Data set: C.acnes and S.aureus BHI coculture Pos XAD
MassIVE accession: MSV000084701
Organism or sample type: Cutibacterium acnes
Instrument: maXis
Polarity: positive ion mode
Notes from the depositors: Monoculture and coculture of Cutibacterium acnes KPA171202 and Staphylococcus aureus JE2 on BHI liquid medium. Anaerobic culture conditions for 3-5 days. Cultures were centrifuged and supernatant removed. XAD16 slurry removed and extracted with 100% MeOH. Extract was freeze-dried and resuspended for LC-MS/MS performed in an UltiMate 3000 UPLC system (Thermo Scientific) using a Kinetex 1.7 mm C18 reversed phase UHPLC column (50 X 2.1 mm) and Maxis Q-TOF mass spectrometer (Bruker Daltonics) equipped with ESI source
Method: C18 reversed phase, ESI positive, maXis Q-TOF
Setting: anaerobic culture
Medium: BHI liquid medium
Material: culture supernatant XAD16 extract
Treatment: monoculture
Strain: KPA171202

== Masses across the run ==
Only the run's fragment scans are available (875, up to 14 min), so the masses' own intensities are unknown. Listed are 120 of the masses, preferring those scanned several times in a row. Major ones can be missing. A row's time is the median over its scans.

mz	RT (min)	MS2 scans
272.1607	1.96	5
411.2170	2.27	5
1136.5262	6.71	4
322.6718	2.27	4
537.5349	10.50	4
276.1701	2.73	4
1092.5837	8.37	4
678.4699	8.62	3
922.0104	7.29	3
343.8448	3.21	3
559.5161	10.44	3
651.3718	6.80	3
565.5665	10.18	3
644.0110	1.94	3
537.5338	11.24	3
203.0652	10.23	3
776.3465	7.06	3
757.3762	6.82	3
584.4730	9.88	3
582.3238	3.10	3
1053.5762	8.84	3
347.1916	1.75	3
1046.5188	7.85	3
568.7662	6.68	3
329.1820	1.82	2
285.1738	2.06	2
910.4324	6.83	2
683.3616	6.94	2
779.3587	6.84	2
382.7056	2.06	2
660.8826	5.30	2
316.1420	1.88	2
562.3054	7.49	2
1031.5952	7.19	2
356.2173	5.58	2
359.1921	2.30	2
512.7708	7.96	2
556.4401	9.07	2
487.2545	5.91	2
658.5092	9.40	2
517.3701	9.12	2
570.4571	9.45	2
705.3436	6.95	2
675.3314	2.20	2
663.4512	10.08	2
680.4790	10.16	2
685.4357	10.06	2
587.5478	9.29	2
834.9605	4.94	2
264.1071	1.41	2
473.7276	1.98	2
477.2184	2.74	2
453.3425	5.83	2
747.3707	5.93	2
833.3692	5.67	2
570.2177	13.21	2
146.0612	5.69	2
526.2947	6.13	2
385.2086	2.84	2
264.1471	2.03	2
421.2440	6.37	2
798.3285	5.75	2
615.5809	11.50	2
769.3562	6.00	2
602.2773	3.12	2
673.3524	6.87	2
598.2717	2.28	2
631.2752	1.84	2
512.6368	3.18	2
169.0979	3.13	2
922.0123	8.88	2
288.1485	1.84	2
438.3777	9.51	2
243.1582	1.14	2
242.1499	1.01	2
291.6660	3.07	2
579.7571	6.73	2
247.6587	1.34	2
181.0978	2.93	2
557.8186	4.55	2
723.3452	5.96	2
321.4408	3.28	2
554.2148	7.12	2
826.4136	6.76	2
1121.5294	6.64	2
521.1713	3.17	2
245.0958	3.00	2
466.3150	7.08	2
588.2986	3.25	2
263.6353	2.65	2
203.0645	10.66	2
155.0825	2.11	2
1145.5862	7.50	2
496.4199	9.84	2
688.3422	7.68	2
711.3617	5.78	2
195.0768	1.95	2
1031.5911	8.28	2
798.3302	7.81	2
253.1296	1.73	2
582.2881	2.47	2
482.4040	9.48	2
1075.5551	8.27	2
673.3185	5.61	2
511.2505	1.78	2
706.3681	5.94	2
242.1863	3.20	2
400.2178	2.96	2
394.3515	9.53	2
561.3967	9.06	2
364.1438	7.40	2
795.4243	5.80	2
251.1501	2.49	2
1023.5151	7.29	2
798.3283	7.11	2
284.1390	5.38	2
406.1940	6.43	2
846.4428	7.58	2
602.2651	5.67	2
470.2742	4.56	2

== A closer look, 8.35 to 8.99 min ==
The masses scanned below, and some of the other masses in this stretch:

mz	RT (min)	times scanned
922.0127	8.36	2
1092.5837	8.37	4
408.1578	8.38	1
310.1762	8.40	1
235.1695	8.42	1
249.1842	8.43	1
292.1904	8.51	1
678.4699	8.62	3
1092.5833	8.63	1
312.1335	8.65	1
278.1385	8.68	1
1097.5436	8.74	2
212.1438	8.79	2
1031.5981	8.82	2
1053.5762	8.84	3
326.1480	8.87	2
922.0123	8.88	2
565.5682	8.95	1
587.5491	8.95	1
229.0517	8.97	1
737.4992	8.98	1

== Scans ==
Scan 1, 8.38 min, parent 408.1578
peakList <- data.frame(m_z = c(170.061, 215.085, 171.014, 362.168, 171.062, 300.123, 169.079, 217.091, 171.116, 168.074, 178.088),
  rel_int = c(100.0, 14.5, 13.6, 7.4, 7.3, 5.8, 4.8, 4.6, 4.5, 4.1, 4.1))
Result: Best ion formula, uncertain: C22H22N3O5+. This scan alone may not settle the call. Confidence 0.71.
Peak formulas, by exact mass: 170.061 = C11H8NO+ | 171.116 = C13H15+ | 215.085 = C17H11+ | 300.123 = C17H18NO4+

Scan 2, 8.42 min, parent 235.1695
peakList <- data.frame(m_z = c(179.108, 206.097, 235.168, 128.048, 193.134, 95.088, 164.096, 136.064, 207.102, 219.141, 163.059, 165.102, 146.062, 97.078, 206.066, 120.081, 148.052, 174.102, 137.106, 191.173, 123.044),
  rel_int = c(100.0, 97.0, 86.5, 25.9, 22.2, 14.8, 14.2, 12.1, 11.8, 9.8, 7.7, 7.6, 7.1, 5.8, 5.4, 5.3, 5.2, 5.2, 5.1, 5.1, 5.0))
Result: [M+H]+ of C15H22O2: 3,5-Ditert-butyl-4-hydroxybenzaldehyde, CC(C)(C)c1cc(C=O)cc(C(C)(C)C)c1O.

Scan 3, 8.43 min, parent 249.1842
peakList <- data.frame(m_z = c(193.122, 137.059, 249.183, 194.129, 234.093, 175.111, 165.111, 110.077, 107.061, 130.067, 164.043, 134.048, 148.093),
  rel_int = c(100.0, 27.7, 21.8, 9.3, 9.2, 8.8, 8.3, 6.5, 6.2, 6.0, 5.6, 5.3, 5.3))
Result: [M+H]+ of C16H24O2; best candidate, uncertain: 3',5'-Bis(tert-butyl)-4'-hydroxyacetophenone, CC(=O)c1cc(C(C)(C)C)c(O)c(C(C)(C)C)c1. This scan alone may not settle the call. Confidence 0.62.
Chance of each structure for C16H24O2 [M+H]+: 62% 3',5'-Bis(tert-butyl)-4'-hydroxyacetophenone, CC(=O)c1cc(C(C)(C)C)c(O)c(C(C)(C)C)c1 | 38% not listed
Peak formulas, by exact mass: 193.122 = C12H17O2+ loss of C4H8 | 249.183 = precursor

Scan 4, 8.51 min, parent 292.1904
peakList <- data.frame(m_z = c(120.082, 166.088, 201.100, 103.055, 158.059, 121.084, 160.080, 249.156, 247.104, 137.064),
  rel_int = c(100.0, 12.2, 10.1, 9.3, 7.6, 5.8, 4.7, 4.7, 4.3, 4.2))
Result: The ion is C17H26NO3+. This scan alone may not settle the call. Some main peaks are unassigned, so the spectrum may be mixed.

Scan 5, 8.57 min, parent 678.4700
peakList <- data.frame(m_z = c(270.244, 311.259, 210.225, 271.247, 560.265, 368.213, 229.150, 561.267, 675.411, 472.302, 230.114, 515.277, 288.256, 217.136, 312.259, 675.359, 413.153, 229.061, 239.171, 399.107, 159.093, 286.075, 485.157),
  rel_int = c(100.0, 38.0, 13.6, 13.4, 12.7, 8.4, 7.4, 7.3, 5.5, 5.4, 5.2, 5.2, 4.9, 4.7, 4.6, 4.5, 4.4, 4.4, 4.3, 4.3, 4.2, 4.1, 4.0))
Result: Best ion formula, uncertain: C35H69NO9P+. Confidence 0.65. Class: Glycerophospholipids.
Peak formulas, by exact mass: 270.244 = C16H32NO2+ | 311.259 = C19H35O3+ | 472.302 = C21H47NO8P+

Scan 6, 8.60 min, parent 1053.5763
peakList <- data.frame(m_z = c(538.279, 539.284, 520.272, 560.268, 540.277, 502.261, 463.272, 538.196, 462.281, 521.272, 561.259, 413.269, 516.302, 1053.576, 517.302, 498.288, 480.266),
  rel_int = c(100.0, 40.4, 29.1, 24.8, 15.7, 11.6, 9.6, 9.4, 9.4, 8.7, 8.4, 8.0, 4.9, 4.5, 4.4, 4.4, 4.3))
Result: The ion is best explained as C52H90N2NaO14S2+.

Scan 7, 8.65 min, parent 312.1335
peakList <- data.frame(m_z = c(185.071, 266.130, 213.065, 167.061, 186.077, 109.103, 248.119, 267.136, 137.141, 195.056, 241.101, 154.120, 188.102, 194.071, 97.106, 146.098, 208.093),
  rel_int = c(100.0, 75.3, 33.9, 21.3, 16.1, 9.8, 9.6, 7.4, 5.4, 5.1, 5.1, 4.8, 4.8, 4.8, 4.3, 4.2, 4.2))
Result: [M+H]+ of C17H17N3O3; best candidate, uncertain: CC(C)C(NC(=O)c1cc2c(cn1)[nH]c1ccccc12)C(=O)O. Confidence 0.56.
Chance of each structure for C17H17N3O3 [M+H]+: 56% CC(C)C(NC(=O)c1cc2c(cn1)[nH]c1ccccc12)C(=O)O | 5% CC(C)C(NC(=O)c1nccc2c1[nH]c1ccccc12)C(=O)O (in silico) | 39% not listed
Peak formulas, by exact mass: 167.061 = C11H7N2+ | 185.071 = C11H9N2O+ | 194.071 = C12H8N3+ | 195.056 = C12H7N2O+ | 213.065 = C12H9N2O2+ loss of C5H9NO | 248.119 = C16H14N3+ loss of CH2O2 + H2O | 266.130 = C16H16N3O+ loss of CH2O2

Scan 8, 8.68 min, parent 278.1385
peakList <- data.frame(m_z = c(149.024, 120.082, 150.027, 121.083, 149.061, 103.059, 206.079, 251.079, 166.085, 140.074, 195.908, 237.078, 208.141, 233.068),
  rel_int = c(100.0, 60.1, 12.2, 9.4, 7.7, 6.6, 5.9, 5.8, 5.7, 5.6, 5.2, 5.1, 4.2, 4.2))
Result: Ion C15H20NO4+, likely [M+H]+ of C15H19NO4; structure open. This scan alone may not settle the call. Confidence 0.81.
Peak formulas, by exact mass: 120.082 = C8H10N+ | 149.024 = C8H5O3+ | 149.061 = C9H9O2+

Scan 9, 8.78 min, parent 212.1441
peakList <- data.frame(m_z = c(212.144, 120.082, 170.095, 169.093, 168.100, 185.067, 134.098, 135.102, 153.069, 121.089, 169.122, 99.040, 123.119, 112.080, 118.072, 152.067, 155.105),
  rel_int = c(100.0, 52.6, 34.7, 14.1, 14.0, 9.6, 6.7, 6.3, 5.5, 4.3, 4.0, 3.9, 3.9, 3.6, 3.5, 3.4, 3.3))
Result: The ion is C15H18N+. This scan alone may not settle the call.

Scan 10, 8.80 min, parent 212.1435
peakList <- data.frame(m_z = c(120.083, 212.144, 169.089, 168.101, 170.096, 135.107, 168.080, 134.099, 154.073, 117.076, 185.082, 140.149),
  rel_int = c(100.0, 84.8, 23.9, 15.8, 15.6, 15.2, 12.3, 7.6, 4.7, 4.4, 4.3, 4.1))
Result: The ion is C15H18N+. This scan alone may not settle the call.

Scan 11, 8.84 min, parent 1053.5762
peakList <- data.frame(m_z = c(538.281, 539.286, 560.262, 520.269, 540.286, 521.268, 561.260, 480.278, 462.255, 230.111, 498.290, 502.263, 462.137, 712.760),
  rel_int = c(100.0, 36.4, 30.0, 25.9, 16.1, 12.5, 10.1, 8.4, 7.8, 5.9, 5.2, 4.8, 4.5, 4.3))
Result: The ion is C52H90N2NaO14S2+. Some main peaks are unassigned, so the spectrum may be mixed.

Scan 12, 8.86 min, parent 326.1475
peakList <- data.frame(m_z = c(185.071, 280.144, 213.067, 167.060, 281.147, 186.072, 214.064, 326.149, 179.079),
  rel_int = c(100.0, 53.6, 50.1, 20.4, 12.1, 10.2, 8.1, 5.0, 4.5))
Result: Tentatively CC(C)CC(NC(=O)c1cc2c(cn1)[nH]c1ccccc12)C(=O)O or a related isomer (C18H19N3O3, [M+H]+). Confidence 0.51. Class: Carboxylic acids and derivatives.
Peak formulas, by exact mass: 185.071 = C11H9N2O+ | 213.067 = C12H9N2O2+ | 280.144 = C17H18N3O+ loss of CH2O2 | 326.149 = precursor

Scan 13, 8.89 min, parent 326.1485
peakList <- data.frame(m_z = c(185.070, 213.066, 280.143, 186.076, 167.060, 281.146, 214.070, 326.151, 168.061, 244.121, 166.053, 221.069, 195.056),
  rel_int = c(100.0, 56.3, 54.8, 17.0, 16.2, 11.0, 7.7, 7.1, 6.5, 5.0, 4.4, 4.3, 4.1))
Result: Best ion formula, uncertain: C18H20N3O3+. This scan alone may not settle the call. Confidence 0.57.
Chance of each structure for C18H19N3O3 [M+H]+: 6% CCC(C)C(NC(=O)c1cc2c(cn1)[nH]c1ccccc12)C(=O)O | 5% CCC(C)C(NC(=O)c1nccc2c1[nH]c1ccccc12)C(=O)O (in silico) | 3% CC(C)CC(NC(=O)c1cc2c(cn1)[nH]c1ccccc12)C(=O)O | 86% not listed
Peak formulas, by exact mass: 167.060 = C11H7N2+ | 185.070 = C11H9N2O+ | 195.056 = C12H7N2O+ | 213.066 = C12H9N2O2+ | 326.151 = precursor

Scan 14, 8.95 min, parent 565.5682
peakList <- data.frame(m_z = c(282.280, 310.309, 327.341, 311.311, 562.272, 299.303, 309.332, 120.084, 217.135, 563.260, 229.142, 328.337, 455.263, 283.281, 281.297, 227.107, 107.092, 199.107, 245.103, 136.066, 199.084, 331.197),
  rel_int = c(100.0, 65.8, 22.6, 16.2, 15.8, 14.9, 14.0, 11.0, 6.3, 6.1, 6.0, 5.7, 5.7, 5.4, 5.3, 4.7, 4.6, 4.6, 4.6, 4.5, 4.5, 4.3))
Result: Best ion formula, uncertain: C36H73N2O2+. Confidence 0.56.
Chance of each structure for C36H72N2O2 [M+H]+: 22% N-[2-(hexadecanoylamino)ethyl]octadecanamide, CCCCCCCCCCCCCCCCCC(=O)NCCNC(=O)CCCCCCCCCCCCCCC | 3% N-[4-(hexadecanoylamino)butyl]hexadecanamide, CCCCCCCCCCCCCCCC(=O)NCCCCNC(=O)CCCCCCCCCCCCCCC | 75% not listed
Peak formulas, by exact mass: 281.297 = C18H37N2+ | 282.280 = C18H36NO+ | 310.309 = C20H40NO+

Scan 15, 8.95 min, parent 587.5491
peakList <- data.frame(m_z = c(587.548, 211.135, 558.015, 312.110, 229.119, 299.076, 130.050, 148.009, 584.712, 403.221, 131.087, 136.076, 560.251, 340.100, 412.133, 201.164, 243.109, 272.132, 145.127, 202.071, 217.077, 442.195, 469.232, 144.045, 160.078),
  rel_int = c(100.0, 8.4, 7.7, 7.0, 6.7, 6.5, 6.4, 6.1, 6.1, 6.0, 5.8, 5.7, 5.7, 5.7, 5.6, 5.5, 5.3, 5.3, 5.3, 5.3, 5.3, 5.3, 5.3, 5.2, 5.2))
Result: Best ion formula, uncertain: C36H72N2NaO2+. This ion alone may not settle the call.

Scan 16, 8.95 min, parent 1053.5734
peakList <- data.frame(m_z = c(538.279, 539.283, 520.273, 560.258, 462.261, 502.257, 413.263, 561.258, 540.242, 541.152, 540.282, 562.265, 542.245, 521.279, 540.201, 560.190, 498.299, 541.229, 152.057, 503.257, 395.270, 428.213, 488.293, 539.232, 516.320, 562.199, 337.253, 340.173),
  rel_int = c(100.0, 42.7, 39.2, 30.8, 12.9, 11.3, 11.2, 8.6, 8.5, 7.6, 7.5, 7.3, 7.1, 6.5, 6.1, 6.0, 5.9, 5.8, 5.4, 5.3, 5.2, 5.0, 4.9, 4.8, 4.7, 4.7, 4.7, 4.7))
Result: The ion is C52H90N2NaO14S2+. Some main peaks are unassigned, so the spectrum may be mixed.

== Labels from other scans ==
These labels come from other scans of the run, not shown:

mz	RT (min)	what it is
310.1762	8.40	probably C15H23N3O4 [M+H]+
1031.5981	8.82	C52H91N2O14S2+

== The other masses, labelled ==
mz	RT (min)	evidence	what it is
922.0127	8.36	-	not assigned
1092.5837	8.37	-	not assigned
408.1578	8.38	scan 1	tentatively C22H22N3O5+
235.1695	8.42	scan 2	likely 3,5-Ditert-butyl-4-hydroxybenzaldehyde, C15H22O2 [M+H]+, usually a lab contaminant
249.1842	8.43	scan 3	tentatively 3',5'-Bis(tert-butyl)-4'-hydroxyacetophenone, C16H24O2 [M+H]+, usually a lab contaminant
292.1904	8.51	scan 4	probably C17H26NO3+ (the spectrum may be mixed)
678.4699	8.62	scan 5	tentatively C35H69NO9P+
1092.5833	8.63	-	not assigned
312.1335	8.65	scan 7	tentatively CC(C)C(NC(=O)c1cc2c(cn1)[nH]c1ccccc12)C(=O)O, C17H17N3O3 [M+H]+
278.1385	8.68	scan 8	probably C15H19NO4 [M+H]+
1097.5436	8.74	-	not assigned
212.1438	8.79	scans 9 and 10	probably C15H18N+
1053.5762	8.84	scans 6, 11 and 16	C52H90N2NaO14S2+
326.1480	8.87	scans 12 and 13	tentatively CC(C)CC(NC(=O)c1cc2c(cn1)[nH]c1ccccc12)C(=O)O or an isomer, C18H19N3O3 [M+H]+
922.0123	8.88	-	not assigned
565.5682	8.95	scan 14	tentatively C36H73N2O2+
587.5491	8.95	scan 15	tentatively C36H72N2NaO2+
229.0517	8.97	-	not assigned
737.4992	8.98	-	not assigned